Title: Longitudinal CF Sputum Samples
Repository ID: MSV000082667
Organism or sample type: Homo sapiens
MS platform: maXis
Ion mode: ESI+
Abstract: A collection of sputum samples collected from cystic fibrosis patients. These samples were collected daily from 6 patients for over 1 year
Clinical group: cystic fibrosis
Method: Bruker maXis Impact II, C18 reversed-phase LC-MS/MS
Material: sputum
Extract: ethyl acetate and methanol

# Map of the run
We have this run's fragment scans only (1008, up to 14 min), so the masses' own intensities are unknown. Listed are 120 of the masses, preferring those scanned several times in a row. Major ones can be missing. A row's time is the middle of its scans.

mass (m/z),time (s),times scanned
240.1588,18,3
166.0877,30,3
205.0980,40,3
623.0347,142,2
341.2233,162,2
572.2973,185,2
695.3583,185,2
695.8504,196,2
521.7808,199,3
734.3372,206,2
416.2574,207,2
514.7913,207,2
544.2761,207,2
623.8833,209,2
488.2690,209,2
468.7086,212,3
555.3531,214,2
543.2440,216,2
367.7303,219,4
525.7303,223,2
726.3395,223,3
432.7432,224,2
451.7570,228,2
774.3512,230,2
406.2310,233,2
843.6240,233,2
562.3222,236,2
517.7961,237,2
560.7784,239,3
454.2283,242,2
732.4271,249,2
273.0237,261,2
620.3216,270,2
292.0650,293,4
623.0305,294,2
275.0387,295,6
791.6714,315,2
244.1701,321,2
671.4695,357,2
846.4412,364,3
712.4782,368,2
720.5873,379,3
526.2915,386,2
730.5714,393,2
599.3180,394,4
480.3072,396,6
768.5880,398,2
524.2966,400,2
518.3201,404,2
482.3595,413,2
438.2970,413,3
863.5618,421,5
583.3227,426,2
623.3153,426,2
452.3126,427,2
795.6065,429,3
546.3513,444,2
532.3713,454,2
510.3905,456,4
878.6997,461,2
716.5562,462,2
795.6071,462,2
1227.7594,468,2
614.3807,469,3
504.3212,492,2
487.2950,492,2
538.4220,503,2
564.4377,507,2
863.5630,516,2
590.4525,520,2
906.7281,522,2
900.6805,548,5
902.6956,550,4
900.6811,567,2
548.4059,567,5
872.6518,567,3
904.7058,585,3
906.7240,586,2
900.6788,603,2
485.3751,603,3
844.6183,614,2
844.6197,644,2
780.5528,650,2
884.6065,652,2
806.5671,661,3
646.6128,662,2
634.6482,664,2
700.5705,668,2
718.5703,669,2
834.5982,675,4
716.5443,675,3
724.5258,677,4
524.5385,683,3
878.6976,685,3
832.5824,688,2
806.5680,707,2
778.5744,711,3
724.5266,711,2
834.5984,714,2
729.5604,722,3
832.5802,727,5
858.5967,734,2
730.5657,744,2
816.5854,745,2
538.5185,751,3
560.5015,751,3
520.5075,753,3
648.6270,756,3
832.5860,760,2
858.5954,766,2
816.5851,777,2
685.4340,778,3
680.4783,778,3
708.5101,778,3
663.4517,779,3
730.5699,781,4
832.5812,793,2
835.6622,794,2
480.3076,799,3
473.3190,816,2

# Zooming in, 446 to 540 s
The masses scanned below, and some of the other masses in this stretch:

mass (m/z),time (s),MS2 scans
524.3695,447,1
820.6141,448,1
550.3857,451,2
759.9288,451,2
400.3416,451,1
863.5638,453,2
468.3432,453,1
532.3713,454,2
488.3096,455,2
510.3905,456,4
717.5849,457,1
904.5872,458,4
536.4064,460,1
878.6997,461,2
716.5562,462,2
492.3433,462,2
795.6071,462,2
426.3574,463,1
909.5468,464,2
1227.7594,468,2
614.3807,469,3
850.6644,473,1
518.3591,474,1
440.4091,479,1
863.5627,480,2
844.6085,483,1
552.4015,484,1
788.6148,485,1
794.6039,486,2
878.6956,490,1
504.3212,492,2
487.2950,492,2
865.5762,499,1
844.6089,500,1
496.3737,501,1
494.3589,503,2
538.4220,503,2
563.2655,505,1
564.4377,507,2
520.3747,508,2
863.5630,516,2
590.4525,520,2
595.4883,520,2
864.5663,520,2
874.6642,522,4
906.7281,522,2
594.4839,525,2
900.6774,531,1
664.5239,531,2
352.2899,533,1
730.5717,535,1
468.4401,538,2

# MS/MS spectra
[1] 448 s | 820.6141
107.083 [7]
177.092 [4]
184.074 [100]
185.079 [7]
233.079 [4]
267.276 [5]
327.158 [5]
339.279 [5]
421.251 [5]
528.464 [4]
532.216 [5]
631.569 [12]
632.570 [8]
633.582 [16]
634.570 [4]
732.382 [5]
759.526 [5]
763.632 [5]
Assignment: A weak lead: PC O-40:6, C48H86NO7P, [M+H]+. A better scan would help confirm this.
Peak formulas, by exact mass: 177.092: C11H13O2+ | 233.079: C6H18O7P+ | 327.158: C13H28O7P+ | 421.251: C24H38O4P+ | 631.569: C41H75O4+

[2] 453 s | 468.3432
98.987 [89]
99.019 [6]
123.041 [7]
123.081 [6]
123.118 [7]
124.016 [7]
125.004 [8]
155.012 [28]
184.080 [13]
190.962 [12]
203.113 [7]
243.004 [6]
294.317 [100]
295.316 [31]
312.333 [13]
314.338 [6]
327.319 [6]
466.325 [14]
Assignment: Composition C23H51NO6P+; not identified further.
Peak formulas, by exact mass: 123.081: C8H11O+ | 123.118: C9H15+ | 124.016: C2H7NO3P+ | 155.012: C3H8O5P+ | 294.317: C20H40N+

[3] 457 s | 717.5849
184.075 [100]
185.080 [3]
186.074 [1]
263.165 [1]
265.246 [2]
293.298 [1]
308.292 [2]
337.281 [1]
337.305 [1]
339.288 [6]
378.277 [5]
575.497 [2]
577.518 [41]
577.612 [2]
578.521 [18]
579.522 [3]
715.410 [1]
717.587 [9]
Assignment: Fragments are those of a sphingomyelin. Mass fits SM 35:1;O2, C40H81N2O6P, as [M+H]+.
Peak formulas, by exact mass: 378.277: C19H41NO4P+ | 717.587: precursor

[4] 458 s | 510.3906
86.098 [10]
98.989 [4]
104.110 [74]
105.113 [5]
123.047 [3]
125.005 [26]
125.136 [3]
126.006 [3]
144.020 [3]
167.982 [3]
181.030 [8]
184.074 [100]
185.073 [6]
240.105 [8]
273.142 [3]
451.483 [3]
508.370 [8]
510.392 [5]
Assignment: Likely the lipid LPC O-18:0 (C26H56NO6P, [M+H]+).
Peak formulas, by exact mass: 86.098: C5H12N+ | 510.392: precursor

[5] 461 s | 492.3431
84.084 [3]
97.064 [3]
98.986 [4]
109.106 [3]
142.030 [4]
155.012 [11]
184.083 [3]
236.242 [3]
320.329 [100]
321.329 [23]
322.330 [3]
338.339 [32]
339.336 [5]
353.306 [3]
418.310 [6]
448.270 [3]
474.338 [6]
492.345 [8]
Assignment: Composition C25H51NO6P+; not identified further. A better scan would help confirm this.

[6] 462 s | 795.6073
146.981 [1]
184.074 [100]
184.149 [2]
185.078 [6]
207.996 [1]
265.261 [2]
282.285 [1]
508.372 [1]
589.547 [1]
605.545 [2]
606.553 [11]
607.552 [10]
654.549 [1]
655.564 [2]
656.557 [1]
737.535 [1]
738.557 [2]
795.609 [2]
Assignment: A weak lead: PC O-38:5, C46H84NO7P, [M+H]+. What was isolated is the M+1 isotope of that ion.

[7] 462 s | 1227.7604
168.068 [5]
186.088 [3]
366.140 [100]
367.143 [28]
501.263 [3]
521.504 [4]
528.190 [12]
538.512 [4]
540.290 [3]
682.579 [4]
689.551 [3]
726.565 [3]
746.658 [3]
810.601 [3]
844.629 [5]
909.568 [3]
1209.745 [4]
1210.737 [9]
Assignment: Tentative composition C60H111N2O23+.
Candidates for C60H110N2O23 [M+H]+, with the chance of each: GA1 d18:1/16:0, CCCCCCCCCCCCCC=CC(O)C(COC1OC(CO)C(OC2OC(CO)C(OC3OC(CO)C(O)C(OC4OC(CO)C(O)C(O)C4O)C3NC(C)=O)C(O)C2O)C(O)C1O)NC(=O)CCCCCCCCCCCCCCC, p=0.12 | Gb4Cer d18:1/16:0, CCCCCCCCCCCCCC=CC(O)C(COC1OC(CO)C(OC2OC(CO)C(OC3OC(CO)C(O)C(OC4OC(CO)C(O)C(O)C4NC(C)=O)C3O)C(O)C2O)C(O)C1O)NC(=O)CCCCCCCCCCCCCCC, p=0.08 | GA1 d20:0/14:1, CCCCC=CCCCCCCCC(=O)NC(COC1OC(CO)C(OC2OC(CO)C(OC3OC(CO)C(O)C(OC4OC(CO)C(O)C(O)C4O)C3NC(C)=O)C(O)C2O)C(O)C1O)C(O)CCCCCCCCCCCCCCCCC, p=0.06 | GA1 d18:0/32:6, CCCCCCCCCC=CCCCCC(=O)NC(COC1OC(CO)C(OC2OC(CO)C(OC3OC(CO)C(O)C(OC4OC(CO)C(O)C(O)C4O)C3NC(C)=O)C(O)C2O)C(O)C1O)C(O)CCCCCCCCCCCCCCC, p=0.06 | GA1 d18:0/28:5, CCCCCCC=CCCCCCCCC(=O)NC(COC1OC(CO)C(OC2OC(CO)C(OC3OC(CO)C(O)C(OC4OC(CO)C(O)C(O)C4O)C3NC(C)=O)C(O)C2O)C(O)C1O)C(O)CCCCCCCCCCCCCCC, p=0.05 | not listed, p=0.63
Peak formulas, by exact mass: 168.068: C8H10NO3+ | 366.140: C14H24NO10+ | 1209.745: C60H109N2O22+ | 1210.737: C60H108NO23+

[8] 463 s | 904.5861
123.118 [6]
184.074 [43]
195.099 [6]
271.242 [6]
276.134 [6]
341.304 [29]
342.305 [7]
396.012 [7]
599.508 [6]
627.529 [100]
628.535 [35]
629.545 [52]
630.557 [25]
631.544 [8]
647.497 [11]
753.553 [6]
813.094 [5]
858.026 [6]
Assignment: Tentative composition C47H87NO13P+.
Peak formulas, by exact mass: 123.118: C9H15+ | 271.242: C20H31+ | 341.304: C21H41O3+ | 599.508: C39H67O4+ | 628.535: C40H70NO4+ | 630.557: C37H77NO4P+ | 647.497: C39H67O7+

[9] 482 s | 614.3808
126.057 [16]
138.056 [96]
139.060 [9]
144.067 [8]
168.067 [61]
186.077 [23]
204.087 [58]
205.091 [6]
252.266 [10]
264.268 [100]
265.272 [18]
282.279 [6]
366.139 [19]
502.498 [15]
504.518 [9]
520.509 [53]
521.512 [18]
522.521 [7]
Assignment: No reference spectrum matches. Candidate ion formulas, none certain: C39H52NO5+, score 0.11.

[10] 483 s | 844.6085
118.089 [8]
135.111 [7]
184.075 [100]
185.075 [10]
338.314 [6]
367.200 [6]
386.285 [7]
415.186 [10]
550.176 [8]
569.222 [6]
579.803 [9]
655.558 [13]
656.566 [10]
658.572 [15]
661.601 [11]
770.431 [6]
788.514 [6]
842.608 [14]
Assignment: Tentative composition C48H88NNaO7P+. Another ion of the same compound would help confirm this.

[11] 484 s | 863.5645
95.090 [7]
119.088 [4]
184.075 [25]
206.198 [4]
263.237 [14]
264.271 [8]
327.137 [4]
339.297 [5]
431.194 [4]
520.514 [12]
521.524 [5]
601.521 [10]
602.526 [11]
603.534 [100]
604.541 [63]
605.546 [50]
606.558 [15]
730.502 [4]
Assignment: Likely the lipid PI 36:2 (C45H83O13P, [M+H]+).
Peak formulas, by exact mass: 263.237: C18H31O+ | 327.137: C16H24O5P+ | 601.521: C39H69O4+

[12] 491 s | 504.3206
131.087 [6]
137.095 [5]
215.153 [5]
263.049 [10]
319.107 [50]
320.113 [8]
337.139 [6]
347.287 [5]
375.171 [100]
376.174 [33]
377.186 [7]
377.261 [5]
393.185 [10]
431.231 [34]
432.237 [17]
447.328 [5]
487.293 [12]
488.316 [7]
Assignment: Tentative composition C29H47NO4P+. Another ion of the same compound would help confirm this.

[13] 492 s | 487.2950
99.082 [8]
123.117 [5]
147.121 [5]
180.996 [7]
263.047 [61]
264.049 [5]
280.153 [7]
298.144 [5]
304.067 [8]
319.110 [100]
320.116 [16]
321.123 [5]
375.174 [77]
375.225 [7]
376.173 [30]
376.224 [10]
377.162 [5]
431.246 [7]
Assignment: Ion C29H44O4P+, likely [M+H]+ of C29H43O4P; structure open. Likely class: Organic phosphoric acids and derivatives.
Candidates for C29H43O4P [M+H]+, with the chance of each: CC(C)(C)c1cc2c(c(C(C)(C)C)c1)OP(=O)(O)Oc1c(cc(C(C)(C)C)cc1C(C)(C)C)C2, p=0.53 | CC(C)(C)c1ccc2c(C(C)(C)C)c1Cc1c(C(C)(C)C)ccc(c1C(C)(C)C)OP(=O)(O)O2, p=0.04 | COP1(=O)Oc2c(cc(C(C)(C)C)cc2C(C)(C)C)-c2cc(C(C)(C)C)cc(C(C)(C)C)c2O1, p=0.04 | CC(C)(C)c1cc2c(c(C(C)(C)C)c1)Cc1c(cc(C(C)(C)C)cc1C(C)(C)C)OP(=O)(O)O2, p=0.04 | not listed, p=0.35
Peak formulas, by exact mass: 99.082: C6H11O+ | 123.117: C9H15+ | 263.047: C13H12O4P+ | 319.110: C17H20O4P+ | 375.174: C21H28O4P+

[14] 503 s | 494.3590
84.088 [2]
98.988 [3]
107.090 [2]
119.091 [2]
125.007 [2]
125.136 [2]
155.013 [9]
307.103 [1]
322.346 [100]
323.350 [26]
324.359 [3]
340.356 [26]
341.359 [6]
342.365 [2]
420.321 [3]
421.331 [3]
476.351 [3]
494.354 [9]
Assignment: Composition C25H53NO6P+; not identified further. A better scan would help confirm this.

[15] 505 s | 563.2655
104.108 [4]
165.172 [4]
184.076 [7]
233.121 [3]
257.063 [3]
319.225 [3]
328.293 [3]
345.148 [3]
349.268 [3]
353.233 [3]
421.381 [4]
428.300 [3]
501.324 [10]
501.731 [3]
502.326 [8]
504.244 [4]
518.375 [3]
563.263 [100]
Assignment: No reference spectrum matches. No confident formula. Small ions: 104.108 C5H14NO+.

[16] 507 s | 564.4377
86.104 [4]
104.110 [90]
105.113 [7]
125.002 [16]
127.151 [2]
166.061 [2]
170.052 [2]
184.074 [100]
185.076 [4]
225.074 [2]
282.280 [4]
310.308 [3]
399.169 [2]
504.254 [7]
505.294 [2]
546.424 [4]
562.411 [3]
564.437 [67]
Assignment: A weak lead: LPC O-22:1, C30H62NO6P, [M+H]+. A better scan would help confirm this.
Peak formulas, by exact mass: 125.002: C2H6O4P+ | 564.437: precursor

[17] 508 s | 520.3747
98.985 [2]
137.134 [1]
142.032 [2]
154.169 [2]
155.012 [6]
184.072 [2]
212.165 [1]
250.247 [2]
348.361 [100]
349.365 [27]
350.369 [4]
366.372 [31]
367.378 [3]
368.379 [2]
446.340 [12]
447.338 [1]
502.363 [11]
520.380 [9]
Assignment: Tentative composition C27H55NO6P+. A better scan would help confirm this.

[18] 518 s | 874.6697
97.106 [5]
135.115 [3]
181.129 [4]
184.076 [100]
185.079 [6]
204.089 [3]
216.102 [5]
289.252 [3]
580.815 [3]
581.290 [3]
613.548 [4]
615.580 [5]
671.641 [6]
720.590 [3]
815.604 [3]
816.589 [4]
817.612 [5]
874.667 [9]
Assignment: A weak lead: PC O-44:7, C52H92NO7P, [M+H]+. A better scan would help confirm this.
Peak formulas, by exact mass: 615.580: C41H75O3+ | 671.641: C45H83O3+ | 816.589: C48H83NO7P+ | 817.612: C49H86O7P+ | 874.667: precursor

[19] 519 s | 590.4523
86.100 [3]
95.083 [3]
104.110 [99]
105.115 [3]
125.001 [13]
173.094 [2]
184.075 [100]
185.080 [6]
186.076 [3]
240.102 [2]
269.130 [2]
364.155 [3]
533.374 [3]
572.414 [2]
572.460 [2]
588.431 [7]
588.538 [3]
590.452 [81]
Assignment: A weak lead: LPC O-24:2, C32H64NO6P, [M+H]+. A better scan would help confirm this.
Peak formulas, by exact mass: 125.001: C2H6O4P+ | 590.452: precursor

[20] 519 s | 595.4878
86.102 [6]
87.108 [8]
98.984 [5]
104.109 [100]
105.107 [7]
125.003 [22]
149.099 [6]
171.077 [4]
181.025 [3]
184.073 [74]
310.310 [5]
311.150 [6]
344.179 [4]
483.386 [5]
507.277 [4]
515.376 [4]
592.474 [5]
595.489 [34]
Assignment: Tentative composition C32H69NO6P+. What was isolated is the M+1 isotope of that ion.

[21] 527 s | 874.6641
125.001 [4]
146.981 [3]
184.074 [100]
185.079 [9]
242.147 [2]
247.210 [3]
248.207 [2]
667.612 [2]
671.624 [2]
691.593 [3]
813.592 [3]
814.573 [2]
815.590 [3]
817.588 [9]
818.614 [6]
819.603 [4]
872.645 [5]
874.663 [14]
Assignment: A weak lead: PC O-44:7, C52H92NO7P, [M+H]+. A better scan would help confirm this.
Peak formulas, by exact mass: 818.614: C48H85NO7P+

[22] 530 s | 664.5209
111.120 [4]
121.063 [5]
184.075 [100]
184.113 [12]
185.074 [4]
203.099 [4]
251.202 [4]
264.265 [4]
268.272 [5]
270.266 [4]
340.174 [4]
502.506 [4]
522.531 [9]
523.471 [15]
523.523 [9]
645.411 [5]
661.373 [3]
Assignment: Likely the lipid LPC 28:0 (C36H74NO7P, [M+H]+).
Peak formulas, by exact mass: 184.113: C13H14N+

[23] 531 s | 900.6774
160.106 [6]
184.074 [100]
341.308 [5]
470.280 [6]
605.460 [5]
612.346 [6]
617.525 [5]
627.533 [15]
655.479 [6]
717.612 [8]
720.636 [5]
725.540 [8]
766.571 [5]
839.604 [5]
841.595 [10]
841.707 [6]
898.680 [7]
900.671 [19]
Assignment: Tentative composition C54H95NO7P+. A better scan would help confirm this.
Peak formulas, by exact mass: 341.308: C21H41O3+ | 655.479: C37H68O7P+

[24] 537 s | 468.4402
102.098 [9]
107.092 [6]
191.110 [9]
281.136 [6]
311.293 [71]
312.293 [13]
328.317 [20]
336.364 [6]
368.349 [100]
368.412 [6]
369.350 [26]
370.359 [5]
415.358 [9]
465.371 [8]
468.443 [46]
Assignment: Composition C29H58NO3+; not identified further. A better scan would help confirm this.

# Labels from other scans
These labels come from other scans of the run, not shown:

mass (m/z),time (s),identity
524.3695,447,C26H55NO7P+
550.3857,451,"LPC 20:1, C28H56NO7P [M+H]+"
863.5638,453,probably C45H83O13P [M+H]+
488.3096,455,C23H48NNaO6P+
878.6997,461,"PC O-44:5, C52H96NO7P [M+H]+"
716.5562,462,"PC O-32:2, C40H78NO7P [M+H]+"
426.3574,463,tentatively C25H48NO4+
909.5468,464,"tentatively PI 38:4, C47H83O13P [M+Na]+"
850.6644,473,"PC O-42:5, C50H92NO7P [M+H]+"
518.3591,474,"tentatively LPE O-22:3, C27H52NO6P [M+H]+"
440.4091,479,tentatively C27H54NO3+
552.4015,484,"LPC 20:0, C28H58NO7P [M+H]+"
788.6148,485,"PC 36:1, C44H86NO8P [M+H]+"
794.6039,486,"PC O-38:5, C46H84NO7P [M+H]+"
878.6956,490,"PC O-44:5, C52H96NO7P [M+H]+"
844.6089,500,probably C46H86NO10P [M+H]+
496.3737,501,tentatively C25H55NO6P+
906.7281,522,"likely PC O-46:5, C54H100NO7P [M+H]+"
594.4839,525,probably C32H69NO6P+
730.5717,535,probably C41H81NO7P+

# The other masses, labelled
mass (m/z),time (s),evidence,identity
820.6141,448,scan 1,"tentatively PC O-40:6, C48H86NO7P [M+H]+"
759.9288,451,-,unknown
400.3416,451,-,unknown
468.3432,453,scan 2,C23H51NO6P+
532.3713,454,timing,probably [M+Na]+ of the molecule that gives 510.3905 (likely LPC O-18:0)
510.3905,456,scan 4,"likely LPC O-18:0, C26H56NO6P [M+H]+"
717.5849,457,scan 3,"SM 35:1;O2, C40H81N2O6P [M+H]+"
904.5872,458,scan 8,tentatively C47H87NO13P+
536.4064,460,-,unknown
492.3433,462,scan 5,probably C25H51NO6P+
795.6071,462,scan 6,perhaps an isotope peak of C46H85NO7P+
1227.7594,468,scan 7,tentatively C60H111N2O23+
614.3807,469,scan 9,unknown
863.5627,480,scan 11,"likely PI 36:2, C45H83O13P [M+H]+"
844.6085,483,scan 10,tentatively C48H88NNaO7P+
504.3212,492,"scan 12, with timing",probably [M+NH4]+ of the molecule that gives 487.2950 (C29H43O4P)
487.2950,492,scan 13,probably C29H43O4P [M+H]+
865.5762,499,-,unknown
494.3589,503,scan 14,probably C25H53NO6P+
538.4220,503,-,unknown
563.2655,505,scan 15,unknown
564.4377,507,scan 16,"tentatively LPC O-22:1, C30H62NO6P [M+H]+"
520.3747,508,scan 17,tentatively C27H55NO6P+
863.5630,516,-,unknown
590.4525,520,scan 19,"tentatively LPC O-24:2, C32H64NO6P [M+H]+"
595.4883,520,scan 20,perhaps an isotope peak of C32H69NO6P+
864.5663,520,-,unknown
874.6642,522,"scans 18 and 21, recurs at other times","tentatively PC O-44:7, C52H92NO7P [M+H]+ (perhaps background, or a peak's tail)"
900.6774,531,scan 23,tentatively C54H95NO7P+
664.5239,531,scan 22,"likely LPC 28:0, C36H74NO7P [M+H]+"
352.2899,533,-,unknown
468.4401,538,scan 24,probably C29H58NO3+

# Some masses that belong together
- At 456 s, 2 masses probably come from one molecule, likely LPC O-18:0 (C26H56NO6P): 510.3905 [M+H]+ and 532.3713 [M+Na]+.
- At 492 s, 2 masses probably come from one molecule, C29H43O4P: 487.2950 [M+H]+ and 504.3212 [M+NH4]+.